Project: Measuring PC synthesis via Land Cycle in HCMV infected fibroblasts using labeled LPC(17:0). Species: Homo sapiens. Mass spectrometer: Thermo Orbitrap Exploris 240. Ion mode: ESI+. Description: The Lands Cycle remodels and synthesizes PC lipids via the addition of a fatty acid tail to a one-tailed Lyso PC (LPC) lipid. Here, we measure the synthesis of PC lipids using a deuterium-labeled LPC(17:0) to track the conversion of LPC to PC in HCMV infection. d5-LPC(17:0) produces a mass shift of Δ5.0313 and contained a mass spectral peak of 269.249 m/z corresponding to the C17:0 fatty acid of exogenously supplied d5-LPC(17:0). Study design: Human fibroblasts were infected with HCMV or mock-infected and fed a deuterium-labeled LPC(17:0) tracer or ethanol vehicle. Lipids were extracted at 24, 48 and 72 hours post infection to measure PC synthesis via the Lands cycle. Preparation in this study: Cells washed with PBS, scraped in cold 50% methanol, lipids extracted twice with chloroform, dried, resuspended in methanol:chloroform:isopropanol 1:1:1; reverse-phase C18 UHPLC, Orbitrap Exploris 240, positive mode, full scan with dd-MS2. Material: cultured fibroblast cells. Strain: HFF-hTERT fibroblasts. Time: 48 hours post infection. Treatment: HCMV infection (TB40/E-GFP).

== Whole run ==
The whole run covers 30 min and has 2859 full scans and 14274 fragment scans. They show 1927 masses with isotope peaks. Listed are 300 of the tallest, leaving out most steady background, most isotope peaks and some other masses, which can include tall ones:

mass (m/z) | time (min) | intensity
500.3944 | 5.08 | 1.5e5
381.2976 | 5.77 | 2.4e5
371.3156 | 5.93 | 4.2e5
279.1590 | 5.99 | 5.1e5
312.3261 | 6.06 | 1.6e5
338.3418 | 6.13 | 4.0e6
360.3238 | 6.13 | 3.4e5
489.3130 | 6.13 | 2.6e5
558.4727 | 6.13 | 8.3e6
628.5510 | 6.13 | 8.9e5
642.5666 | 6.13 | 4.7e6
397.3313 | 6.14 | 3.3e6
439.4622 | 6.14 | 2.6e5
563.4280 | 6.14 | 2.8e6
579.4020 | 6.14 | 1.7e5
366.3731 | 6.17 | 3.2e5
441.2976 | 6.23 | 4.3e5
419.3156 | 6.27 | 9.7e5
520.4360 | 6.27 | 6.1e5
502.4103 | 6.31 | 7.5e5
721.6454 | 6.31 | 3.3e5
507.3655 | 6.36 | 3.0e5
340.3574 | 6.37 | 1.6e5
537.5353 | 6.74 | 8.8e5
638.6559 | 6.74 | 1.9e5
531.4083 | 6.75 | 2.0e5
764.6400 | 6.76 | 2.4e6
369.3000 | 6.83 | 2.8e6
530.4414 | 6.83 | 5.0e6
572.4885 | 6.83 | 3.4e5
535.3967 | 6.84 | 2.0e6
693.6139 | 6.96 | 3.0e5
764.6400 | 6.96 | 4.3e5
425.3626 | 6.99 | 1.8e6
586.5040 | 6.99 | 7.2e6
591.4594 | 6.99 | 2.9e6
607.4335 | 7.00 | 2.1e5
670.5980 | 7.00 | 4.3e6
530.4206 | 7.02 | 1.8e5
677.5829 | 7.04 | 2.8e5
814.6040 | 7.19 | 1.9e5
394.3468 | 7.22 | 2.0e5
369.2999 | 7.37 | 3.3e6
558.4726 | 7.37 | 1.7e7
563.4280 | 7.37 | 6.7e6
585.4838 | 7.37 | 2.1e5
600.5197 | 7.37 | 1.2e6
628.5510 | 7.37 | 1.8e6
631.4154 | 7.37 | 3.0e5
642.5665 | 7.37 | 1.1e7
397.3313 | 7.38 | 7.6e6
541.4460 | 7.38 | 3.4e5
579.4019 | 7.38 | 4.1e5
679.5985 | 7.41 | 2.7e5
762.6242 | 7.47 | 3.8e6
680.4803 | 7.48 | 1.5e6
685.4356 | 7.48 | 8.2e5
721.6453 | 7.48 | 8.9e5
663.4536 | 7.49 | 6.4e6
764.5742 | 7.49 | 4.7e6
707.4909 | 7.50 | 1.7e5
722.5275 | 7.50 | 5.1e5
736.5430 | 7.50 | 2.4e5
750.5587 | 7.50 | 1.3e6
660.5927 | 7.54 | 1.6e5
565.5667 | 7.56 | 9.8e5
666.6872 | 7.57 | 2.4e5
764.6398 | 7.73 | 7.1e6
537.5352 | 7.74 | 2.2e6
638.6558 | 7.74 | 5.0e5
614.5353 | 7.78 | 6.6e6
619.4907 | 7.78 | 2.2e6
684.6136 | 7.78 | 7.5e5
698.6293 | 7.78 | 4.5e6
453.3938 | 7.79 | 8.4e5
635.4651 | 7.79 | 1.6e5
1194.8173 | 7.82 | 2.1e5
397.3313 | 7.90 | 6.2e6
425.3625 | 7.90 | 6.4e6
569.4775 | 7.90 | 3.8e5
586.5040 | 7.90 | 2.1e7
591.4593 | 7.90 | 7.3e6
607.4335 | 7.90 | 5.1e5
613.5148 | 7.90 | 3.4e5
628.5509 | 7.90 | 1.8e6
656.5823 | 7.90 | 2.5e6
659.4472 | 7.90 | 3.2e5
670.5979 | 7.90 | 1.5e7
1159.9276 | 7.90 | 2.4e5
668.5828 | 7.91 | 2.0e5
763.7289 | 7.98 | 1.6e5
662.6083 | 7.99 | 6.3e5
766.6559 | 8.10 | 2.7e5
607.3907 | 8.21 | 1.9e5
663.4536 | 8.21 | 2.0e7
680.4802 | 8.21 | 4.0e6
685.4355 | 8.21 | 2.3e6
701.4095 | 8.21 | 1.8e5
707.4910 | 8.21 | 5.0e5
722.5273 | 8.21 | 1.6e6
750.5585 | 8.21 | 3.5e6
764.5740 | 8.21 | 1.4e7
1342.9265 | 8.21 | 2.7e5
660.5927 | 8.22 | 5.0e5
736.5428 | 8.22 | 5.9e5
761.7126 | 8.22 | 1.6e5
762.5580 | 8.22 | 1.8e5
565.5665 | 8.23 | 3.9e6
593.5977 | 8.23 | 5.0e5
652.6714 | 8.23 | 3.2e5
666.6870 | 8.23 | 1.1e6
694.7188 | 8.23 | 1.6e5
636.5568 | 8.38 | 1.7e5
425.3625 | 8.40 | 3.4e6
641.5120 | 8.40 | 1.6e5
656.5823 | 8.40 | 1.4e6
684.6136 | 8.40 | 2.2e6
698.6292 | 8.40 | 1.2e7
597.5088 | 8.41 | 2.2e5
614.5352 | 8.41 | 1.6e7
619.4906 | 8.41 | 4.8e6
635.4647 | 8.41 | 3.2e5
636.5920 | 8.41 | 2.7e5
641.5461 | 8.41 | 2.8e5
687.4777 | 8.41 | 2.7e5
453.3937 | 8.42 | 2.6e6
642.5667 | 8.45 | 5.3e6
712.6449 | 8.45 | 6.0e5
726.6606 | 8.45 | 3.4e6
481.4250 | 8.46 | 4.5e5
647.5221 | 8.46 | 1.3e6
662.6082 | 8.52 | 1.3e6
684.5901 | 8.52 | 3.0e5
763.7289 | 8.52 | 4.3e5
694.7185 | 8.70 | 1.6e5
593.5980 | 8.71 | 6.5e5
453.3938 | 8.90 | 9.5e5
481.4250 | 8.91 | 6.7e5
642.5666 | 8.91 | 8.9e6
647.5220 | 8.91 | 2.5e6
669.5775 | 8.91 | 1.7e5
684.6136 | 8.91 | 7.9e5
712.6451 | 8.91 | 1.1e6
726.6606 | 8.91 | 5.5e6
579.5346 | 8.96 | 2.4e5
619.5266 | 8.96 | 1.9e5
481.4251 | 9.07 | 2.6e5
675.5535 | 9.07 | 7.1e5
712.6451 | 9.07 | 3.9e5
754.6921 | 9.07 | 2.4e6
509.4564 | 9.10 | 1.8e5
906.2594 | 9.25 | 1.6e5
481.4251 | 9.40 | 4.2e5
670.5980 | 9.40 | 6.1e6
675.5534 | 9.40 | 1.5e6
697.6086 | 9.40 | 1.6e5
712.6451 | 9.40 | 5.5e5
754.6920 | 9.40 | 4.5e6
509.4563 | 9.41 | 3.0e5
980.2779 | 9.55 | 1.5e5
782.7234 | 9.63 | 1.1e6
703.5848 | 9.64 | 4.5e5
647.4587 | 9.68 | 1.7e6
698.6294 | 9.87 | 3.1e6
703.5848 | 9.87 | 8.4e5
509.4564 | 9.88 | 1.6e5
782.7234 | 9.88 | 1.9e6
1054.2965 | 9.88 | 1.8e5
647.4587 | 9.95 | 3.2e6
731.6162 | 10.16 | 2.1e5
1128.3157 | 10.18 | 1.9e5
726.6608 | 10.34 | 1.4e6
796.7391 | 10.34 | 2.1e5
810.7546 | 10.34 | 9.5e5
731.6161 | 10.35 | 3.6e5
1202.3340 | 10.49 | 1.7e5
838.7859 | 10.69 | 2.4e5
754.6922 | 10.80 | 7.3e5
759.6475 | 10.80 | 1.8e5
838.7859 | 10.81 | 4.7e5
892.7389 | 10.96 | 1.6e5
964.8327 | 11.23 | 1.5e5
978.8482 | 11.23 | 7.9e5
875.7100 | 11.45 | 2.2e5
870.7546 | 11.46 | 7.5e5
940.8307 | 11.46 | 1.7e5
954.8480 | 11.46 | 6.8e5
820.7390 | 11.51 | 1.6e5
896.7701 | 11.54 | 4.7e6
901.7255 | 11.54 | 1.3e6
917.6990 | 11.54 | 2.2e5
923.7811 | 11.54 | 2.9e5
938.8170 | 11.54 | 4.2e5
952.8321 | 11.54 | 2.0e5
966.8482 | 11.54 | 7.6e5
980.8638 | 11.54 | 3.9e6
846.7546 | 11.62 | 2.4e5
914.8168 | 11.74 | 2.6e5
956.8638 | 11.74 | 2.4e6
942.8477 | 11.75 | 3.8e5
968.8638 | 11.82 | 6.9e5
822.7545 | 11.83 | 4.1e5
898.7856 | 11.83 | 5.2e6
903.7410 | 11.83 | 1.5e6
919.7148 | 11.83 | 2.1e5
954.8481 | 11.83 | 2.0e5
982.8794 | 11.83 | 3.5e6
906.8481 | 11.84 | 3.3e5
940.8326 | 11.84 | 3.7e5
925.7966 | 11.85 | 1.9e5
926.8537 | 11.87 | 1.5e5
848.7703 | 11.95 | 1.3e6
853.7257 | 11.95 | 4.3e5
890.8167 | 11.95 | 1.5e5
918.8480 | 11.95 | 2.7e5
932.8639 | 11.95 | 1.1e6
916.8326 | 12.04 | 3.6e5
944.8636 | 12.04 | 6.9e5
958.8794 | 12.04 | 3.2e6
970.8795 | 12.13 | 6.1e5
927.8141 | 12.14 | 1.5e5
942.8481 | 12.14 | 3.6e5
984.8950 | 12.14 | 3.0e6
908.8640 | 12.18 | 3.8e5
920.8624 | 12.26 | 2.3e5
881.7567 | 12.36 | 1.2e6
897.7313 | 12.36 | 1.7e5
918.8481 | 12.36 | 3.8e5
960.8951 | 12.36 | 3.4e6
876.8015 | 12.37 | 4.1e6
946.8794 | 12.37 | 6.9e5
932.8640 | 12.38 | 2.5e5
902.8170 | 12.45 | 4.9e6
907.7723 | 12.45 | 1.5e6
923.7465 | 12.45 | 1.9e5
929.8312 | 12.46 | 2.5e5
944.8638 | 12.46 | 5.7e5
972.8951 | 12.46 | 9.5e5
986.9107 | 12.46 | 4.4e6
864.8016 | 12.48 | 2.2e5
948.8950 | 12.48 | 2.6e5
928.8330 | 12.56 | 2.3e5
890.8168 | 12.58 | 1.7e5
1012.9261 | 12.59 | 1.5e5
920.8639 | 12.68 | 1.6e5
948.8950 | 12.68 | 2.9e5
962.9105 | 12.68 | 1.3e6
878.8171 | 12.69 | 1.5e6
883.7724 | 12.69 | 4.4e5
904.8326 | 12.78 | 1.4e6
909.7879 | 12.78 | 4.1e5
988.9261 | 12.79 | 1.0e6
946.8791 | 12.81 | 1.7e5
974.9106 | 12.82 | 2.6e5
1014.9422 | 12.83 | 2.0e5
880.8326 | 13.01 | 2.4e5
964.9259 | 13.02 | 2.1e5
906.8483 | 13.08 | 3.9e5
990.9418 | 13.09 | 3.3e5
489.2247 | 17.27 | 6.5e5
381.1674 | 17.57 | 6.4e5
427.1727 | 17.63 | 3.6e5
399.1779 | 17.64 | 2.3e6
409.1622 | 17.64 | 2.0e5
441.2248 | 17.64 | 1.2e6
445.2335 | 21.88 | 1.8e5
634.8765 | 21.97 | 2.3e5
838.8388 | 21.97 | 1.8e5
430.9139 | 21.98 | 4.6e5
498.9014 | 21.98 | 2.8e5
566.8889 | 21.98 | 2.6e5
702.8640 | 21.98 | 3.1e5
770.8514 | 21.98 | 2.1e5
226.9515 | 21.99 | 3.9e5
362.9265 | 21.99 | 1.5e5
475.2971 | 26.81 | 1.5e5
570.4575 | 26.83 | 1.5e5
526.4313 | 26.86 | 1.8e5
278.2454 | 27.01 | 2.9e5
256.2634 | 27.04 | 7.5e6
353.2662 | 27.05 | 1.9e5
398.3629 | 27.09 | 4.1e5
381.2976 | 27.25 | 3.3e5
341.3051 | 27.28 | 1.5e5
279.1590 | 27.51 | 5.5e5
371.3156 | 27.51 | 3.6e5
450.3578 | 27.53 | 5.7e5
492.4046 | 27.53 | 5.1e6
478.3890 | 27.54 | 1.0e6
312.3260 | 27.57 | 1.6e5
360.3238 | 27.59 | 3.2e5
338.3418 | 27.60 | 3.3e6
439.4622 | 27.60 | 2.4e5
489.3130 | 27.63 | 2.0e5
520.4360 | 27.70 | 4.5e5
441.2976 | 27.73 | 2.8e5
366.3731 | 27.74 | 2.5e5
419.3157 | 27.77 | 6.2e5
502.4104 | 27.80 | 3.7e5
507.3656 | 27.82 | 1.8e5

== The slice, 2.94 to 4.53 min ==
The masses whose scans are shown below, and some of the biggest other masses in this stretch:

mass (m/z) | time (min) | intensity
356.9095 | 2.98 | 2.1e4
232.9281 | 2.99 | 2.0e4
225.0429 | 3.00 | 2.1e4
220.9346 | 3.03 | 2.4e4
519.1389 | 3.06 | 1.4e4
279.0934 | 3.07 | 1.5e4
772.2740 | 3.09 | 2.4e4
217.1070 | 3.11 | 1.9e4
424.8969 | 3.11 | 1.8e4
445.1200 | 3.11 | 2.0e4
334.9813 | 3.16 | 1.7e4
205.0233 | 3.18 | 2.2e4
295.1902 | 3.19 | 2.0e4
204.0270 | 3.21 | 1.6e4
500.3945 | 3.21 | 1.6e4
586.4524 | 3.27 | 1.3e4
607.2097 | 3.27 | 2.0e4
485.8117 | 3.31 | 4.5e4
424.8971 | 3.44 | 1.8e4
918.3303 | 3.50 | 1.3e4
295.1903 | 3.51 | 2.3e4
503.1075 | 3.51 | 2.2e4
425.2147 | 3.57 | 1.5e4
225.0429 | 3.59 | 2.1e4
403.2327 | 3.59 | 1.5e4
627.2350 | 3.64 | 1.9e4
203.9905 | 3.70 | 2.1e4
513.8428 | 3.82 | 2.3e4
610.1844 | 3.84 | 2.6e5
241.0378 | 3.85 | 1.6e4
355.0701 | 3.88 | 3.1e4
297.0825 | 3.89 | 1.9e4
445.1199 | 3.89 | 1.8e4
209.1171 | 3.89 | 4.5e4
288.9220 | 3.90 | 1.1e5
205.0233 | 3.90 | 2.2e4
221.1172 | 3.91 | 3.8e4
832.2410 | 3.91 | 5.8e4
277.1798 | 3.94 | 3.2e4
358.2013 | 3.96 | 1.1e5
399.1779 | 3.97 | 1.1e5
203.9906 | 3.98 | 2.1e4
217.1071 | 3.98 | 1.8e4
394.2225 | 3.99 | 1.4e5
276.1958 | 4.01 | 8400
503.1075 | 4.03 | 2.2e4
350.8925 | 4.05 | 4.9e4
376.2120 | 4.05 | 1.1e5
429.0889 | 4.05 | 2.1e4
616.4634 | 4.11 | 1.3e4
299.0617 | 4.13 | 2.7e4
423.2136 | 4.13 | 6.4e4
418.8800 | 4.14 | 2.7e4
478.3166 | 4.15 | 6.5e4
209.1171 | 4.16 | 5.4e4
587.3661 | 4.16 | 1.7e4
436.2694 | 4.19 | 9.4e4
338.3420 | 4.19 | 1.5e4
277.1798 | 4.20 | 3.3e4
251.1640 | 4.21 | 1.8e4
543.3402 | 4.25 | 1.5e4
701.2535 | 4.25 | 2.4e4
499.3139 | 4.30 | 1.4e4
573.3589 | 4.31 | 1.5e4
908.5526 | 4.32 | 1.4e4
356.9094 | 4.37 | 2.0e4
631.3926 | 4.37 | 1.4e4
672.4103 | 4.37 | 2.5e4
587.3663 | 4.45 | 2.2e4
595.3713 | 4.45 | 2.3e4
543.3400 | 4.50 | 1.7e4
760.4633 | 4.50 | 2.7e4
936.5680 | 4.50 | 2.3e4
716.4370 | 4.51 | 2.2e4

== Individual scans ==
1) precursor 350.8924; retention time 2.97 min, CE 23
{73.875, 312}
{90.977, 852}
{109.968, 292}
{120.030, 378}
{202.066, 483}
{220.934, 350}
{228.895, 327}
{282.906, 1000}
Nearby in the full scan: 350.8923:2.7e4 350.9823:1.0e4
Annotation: Likely inorganic or metal-containing ion. Confidence 0.65.

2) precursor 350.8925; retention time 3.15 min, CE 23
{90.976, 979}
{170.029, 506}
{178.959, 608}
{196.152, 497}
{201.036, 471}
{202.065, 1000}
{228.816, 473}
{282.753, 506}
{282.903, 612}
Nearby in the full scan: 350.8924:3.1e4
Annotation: Likely inorganic or metal-containing ion. This scan alone may not settle the call. Confidence 0.78.

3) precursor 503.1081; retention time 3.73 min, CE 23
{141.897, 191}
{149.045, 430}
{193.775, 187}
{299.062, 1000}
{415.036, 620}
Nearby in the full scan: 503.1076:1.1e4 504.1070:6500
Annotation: Likely siloxane background ion. This scan alone may not settle the call. Confidence 0.93.

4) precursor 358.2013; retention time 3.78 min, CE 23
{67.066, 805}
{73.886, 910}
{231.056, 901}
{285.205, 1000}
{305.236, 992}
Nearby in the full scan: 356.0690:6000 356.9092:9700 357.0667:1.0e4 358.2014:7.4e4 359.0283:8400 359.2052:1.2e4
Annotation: Best ion formula, uncertain: C21H28NO4+. This scan alone may not settle the call.

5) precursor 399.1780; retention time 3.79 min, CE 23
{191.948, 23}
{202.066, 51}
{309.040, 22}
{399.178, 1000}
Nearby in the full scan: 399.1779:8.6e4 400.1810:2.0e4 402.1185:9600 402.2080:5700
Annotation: Best ion formula, uncertain: C21H28NaO6+. This scan alone may not settle the call.

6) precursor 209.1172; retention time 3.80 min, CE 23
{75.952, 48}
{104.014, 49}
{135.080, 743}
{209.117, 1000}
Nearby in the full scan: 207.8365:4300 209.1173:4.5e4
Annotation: Likely formula C12H16O3 ([M+H]+, ion C12H17O3+). Confidence 0.74.
Annotated peaks:
- 209.117: C12H17O3+ precursor
- 135.080: C9H11O+ loss of C3H6O2

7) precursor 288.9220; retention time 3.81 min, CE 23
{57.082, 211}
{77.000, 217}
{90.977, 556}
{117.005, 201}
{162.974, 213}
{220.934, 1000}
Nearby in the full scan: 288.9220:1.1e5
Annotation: Likely inorganic or metal-containing ion. Confidence 0.65.

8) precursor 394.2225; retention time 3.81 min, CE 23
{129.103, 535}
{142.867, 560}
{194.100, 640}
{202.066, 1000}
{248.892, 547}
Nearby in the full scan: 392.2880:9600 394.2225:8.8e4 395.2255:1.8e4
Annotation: Best ion formula, uncertain: C21H32NO6+. Another ion of the same compound would help confirm this. Some main peaks are unassigned, so the spectrum may be mixed.

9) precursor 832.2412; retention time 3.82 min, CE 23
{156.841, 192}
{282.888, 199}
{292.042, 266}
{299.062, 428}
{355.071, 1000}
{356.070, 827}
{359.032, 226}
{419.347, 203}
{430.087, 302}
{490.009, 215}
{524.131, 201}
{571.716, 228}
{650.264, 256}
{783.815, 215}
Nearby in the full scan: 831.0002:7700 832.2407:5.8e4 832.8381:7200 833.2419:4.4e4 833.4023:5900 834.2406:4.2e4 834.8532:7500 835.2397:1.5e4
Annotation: Likely siloxane background ion. This scan alone may not settle the call. Confidence 0.93.

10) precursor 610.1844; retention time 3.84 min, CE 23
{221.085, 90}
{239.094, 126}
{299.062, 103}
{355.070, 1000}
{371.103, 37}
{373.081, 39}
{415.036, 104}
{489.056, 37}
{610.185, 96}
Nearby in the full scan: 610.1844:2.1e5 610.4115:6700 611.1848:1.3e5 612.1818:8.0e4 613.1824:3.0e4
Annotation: Likely siloxane background ion. Confidence 0.95.

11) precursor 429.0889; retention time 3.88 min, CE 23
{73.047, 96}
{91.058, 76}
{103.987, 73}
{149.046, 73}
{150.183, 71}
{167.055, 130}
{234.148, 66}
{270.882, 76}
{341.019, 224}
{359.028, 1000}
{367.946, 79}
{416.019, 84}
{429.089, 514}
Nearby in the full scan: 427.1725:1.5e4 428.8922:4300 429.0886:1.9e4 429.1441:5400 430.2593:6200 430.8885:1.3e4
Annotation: Likely siloxane background ion. Confidence 0.95.

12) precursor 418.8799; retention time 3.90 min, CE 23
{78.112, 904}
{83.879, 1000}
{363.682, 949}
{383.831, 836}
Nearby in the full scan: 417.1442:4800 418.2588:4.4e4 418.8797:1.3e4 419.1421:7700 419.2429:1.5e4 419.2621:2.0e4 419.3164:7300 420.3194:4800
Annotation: Likely inorganic or metal-containing ion. Confidence 0.65. The spectrum may be mixed.

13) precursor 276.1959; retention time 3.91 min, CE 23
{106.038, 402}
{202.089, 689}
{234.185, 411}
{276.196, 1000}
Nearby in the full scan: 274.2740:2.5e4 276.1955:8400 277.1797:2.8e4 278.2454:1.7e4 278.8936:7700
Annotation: Best ion formula, uncertain: C17H26NO2+. Another ion of the same compound would help confirm this.

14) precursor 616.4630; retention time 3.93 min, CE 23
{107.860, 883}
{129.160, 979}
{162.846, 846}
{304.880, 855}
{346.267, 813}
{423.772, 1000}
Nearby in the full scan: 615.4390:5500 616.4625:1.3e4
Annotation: Best ion formula, uncertain: C30H66NO11+. This scan alone may not settle the call. Some main peaks are unassigned, so the spectrum may be mixed.

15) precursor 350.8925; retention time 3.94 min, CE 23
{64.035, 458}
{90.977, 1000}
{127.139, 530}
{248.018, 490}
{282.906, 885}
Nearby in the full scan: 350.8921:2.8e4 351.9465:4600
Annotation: Likely inorganic or metal-containing ion. This scan alone may not settle the call. Confidence 0.78.

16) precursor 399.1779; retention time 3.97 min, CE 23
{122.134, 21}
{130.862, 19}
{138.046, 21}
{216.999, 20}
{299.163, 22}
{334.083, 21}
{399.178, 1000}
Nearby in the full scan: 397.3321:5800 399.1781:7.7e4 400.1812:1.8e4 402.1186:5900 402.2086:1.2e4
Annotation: Best ion formula, uncertain: C21H28NaO6+. This scan alone may not settle the call.

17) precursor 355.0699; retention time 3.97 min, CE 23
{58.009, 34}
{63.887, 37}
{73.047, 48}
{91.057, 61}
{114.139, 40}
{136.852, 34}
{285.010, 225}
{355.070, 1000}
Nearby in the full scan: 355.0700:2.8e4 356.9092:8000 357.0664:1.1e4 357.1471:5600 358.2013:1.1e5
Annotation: Likely siloxane background ion. Confidence 0.95.

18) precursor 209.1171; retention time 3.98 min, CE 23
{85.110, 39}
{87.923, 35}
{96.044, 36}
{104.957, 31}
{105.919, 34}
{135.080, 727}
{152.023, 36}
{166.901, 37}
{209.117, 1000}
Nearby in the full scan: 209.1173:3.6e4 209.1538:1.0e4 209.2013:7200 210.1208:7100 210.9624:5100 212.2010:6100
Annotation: Best ion formula, uncertain: C12H17O3+. Confidence 0.73.
Annotated peaks:
- 209.117: C12H17O3+ precursor
- 135.080: C9H11O+ loss of C3H6O2

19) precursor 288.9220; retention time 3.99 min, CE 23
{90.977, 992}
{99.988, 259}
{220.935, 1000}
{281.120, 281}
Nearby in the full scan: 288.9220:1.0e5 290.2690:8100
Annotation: Likely inorganic or metal-containing ion. Confidence 0.65.

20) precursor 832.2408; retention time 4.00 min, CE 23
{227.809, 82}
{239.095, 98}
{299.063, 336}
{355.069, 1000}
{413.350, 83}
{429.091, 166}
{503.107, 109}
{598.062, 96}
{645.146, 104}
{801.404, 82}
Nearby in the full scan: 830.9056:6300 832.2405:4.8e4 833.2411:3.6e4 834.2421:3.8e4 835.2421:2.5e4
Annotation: Likely siloxane background ion. Confidence 0.95.

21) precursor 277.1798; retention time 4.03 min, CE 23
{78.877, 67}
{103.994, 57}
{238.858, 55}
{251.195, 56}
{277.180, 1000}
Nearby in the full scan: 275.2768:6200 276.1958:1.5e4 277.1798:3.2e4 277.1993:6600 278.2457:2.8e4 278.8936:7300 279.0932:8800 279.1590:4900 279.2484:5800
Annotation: Best ion formula, uncertain: C17H25O3+. This scan alone may not settle the call.

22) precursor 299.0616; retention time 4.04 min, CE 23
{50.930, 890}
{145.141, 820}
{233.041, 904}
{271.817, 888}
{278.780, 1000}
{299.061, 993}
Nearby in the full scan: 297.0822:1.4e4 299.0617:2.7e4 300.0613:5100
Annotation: Likely inorganic or metal-containing ion. Confidence 0.65.

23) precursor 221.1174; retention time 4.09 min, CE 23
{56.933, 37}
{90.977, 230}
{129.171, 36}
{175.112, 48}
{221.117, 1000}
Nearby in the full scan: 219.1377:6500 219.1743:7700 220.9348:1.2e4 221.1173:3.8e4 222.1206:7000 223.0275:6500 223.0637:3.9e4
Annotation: Best ion formula, uncertain: C13H17O3+. This scan alone may not settle the call.

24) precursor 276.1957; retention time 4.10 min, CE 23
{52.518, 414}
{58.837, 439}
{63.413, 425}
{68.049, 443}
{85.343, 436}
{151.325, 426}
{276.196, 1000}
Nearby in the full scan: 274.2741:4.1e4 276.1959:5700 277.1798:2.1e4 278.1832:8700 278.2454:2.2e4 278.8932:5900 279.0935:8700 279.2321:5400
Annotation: Best ion formula, uncertain: C17H26NO2+. Another ion of the same compound would help confirm this. Some main peaks are unassigned, so the spectrum may be mixed.

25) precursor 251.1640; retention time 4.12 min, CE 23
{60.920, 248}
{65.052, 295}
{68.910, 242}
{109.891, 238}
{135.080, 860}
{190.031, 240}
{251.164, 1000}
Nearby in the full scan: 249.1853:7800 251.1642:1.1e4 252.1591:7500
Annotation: The ion is C15H23O3+. This scan alone may not settle the call.

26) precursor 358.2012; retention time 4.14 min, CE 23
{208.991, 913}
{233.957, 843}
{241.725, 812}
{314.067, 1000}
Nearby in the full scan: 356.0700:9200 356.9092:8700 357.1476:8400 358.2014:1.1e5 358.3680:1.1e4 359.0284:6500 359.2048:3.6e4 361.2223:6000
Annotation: Best ion formula, uncertain: C21H28NO4+. This scan alone may not settle the call.

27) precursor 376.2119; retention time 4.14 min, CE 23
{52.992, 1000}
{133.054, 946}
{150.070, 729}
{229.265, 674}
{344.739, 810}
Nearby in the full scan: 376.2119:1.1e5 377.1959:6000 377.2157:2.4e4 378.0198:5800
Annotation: Best ion formula, uncertain: C21H30NO5+. Another ion of the same compound would help confirm this. Some main peaks are unassigned, so the spectrum may be mixed.

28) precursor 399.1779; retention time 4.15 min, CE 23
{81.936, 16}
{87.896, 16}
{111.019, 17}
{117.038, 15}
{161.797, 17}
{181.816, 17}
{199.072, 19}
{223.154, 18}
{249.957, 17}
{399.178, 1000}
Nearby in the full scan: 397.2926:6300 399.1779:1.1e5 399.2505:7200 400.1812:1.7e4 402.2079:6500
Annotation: Best ion formula, uncertain: C21H28NaO6+. This scan alone may not settle the call.

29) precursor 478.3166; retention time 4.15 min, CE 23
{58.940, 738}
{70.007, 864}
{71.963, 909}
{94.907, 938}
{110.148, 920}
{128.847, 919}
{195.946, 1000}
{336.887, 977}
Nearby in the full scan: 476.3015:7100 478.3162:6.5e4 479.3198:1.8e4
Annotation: Best ion formula, uncertain: C27H44NO6+. This scan alone may not settle the call. Some main peaks are unassigned, so the spectrum may be mixed.

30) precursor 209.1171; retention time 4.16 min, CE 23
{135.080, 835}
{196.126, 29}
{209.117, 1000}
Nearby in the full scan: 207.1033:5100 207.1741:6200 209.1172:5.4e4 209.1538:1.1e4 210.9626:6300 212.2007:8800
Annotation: The ion is C12H17O3+. This scan alone may not settle the call. Confidence 0.96.
Annotated peaks:
- 209.117: C12H17O3+ precursor
- 135.080: C9H11O+ loss of C3H6O2

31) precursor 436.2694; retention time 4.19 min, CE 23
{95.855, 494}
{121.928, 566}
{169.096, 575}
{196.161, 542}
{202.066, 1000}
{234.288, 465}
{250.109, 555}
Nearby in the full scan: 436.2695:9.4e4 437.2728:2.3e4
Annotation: Best ion formula, uncertain: C24H38NO6+. This scan alone may not settle the call. Some main peaks are unassigned, so the spectrum may be mixed.

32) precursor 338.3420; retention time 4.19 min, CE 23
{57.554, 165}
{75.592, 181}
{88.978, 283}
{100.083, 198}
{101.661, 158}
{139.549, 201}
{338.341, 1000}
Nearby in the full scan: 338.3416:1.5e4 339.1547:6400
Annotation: The ion is C22H44NO+. This scan alone may not settle the call. Some main peaks are unassigned, so the spectrum may be mixed.

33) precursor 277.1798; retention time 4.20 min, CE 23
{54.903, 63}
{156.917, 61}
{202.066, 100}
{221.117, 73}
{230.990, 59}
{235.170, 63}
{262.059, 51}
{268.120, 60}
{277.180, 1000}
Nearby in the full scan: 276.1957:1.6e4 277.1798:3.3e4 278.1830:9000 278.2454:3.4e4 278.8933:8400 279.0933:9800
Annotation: Best ion formula, uncertain: C17H25O3+. This scan alone may not settle the call.

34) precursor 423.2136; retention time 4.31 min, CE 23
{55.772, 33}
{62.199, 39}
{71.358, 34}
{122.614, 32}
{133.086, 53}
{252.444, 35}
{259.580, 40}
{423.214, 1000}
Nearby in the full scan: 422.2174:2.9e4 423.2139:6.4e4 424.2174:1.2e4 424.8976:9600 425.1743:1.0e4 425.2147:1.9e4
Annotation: Best ion formula, uncertain: C24H32NaO5+. Another ion of the same compound would help confirm this.

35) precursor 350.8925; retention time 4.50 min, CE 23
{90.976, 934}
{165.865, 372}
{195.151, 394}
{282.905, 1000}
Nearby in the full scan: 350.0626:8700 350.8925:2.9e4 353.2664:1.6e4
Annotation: Likely inorganic or metal-containing ion. Confidence 0.65.

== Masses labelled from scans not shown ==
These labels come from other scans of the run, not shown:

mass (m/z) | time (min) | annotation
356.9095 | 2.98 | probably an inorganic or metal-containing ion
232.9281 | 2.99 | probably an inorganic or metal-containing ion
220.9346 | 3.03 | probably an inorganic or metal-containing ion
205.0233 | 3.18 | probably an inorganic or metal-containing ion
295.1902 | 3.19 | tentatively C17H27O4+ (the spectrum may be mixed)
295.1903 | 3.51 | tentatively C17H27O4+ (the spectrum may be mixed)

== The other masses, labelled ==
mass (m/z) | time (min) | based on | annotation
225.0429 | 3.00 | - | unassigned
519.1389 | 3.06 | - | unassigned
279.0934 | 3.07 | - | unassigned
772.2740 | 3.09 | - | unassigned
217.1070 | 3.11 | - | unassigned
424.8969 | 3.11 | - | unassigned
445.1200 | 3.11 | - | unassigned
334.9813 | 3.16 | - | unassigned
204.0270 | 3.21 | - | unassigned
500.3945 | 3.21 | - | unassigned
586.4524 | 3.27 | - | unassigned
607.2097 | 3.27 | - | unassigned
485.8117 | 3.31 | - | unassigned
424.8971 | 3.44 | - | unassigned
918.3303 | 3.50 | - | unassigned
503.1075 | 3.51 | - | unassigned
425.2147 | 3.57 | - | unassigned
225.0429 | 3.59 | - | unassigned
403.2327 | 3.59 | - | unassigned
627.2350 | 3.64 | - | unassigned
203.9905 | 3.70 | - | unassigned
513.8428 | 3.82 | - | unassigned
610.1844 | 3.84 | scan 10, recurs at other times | probably a siloxane background ion (perhaps background, or a peak's tail)
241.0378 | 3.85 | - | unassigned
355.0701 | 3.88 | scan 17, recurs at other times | probably a siloxane background ion (perhaps background, or a peak's tail)
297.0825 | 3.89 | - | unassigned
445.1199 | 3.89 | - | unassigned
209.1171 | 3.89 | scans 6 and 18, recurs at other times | probably C12H16O3 [M+H]+ (perhaps background, or a peak's tail)
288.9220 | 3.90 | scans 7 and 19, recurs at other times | probably an inorganic or metal-containing ion (perhaps background, or a peak's tail)
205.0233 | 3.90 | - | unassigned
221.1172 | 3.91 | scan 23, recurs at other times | tentatively C13H17O3+ (perhaps background, or a peak's tail)
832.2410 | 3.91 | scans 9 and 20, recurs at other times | probably a siloxane background ion (perhaps background, or a peak's tail)
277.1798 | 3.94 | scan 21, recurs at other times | tentatively C17H25O3+ (perhaps background, or a peak's tail)
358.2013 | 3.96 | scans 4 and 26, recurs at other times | tentatively C21H28NO4+ (perhaps background, or a peak's tail)
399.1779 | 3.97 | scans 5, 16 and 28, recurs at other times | tentatively C21H28NaO6+ (perhaps background, or a peak's tail)
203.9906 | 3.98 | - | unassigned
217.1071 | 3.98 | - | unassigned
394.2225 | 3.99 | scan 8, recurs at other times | tentatively C21H32NO6+ (the spectrum may be mixed) (perhaps background, or a peak's tail)
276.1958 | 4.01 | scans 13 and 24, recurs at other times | tentatively C17H26NO2+ (perhaps background, or a peak's tail)
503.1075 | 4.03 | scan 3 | probably a siloxane background ion
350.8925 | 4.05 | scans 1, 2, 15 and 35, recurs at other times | probably an inorganic or metal-containing ion (perhaps background, or a peak's tail)
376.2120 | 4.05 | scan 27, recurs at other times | tentatively C21H30NO5+ (the spectrum may be mixed) (perhaps background, or a peak's tail)
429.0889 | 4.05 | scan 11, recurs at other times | probably a siloxane background ion (perhaps background, or a peak's tail)
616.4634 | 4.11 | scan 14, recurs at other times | tentatively C30H66NO11+ (the spectrum may be mixed) (perhaps background, or a peak's tail)
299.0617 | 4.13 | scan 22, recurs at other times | probably an inorganic or metal-containing ion (perhaps background, or a peak's tail)
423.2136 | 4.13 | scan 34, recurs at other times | tentatively C24H32NaO5+ (perhaps background, or a peak's tail)
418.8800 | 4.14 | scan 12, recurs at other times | probably an inorganic or metal-containing ion (perhaps background, or a peak's tail)
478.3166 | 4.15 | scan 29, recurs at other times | tentatively C27H44NO6+ (the spectrum may be mixed) (perhaps background, or a peak's tail)
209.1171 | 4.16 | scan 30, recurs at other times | probably C12H17O3+ (perhaps background, or a peak's tail)
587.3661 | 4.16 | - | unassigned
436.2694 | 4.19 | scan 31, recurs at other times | tentatively C24H38NO6+ (the spectrum may be mixed) (perhaps background, or a peak's tail)
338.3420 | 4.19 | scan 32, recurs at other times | probably C22H44NO+ (the spectrum may be mixed) (perhaps background, or a peak's tail)
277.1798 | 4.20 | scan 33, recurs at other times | tentatively C17H25O3+ (perhaps background, or a peak's tail)
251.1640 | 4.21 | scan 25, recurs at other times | probably C15H23O3+ (perhaps background, or a peak's tail)
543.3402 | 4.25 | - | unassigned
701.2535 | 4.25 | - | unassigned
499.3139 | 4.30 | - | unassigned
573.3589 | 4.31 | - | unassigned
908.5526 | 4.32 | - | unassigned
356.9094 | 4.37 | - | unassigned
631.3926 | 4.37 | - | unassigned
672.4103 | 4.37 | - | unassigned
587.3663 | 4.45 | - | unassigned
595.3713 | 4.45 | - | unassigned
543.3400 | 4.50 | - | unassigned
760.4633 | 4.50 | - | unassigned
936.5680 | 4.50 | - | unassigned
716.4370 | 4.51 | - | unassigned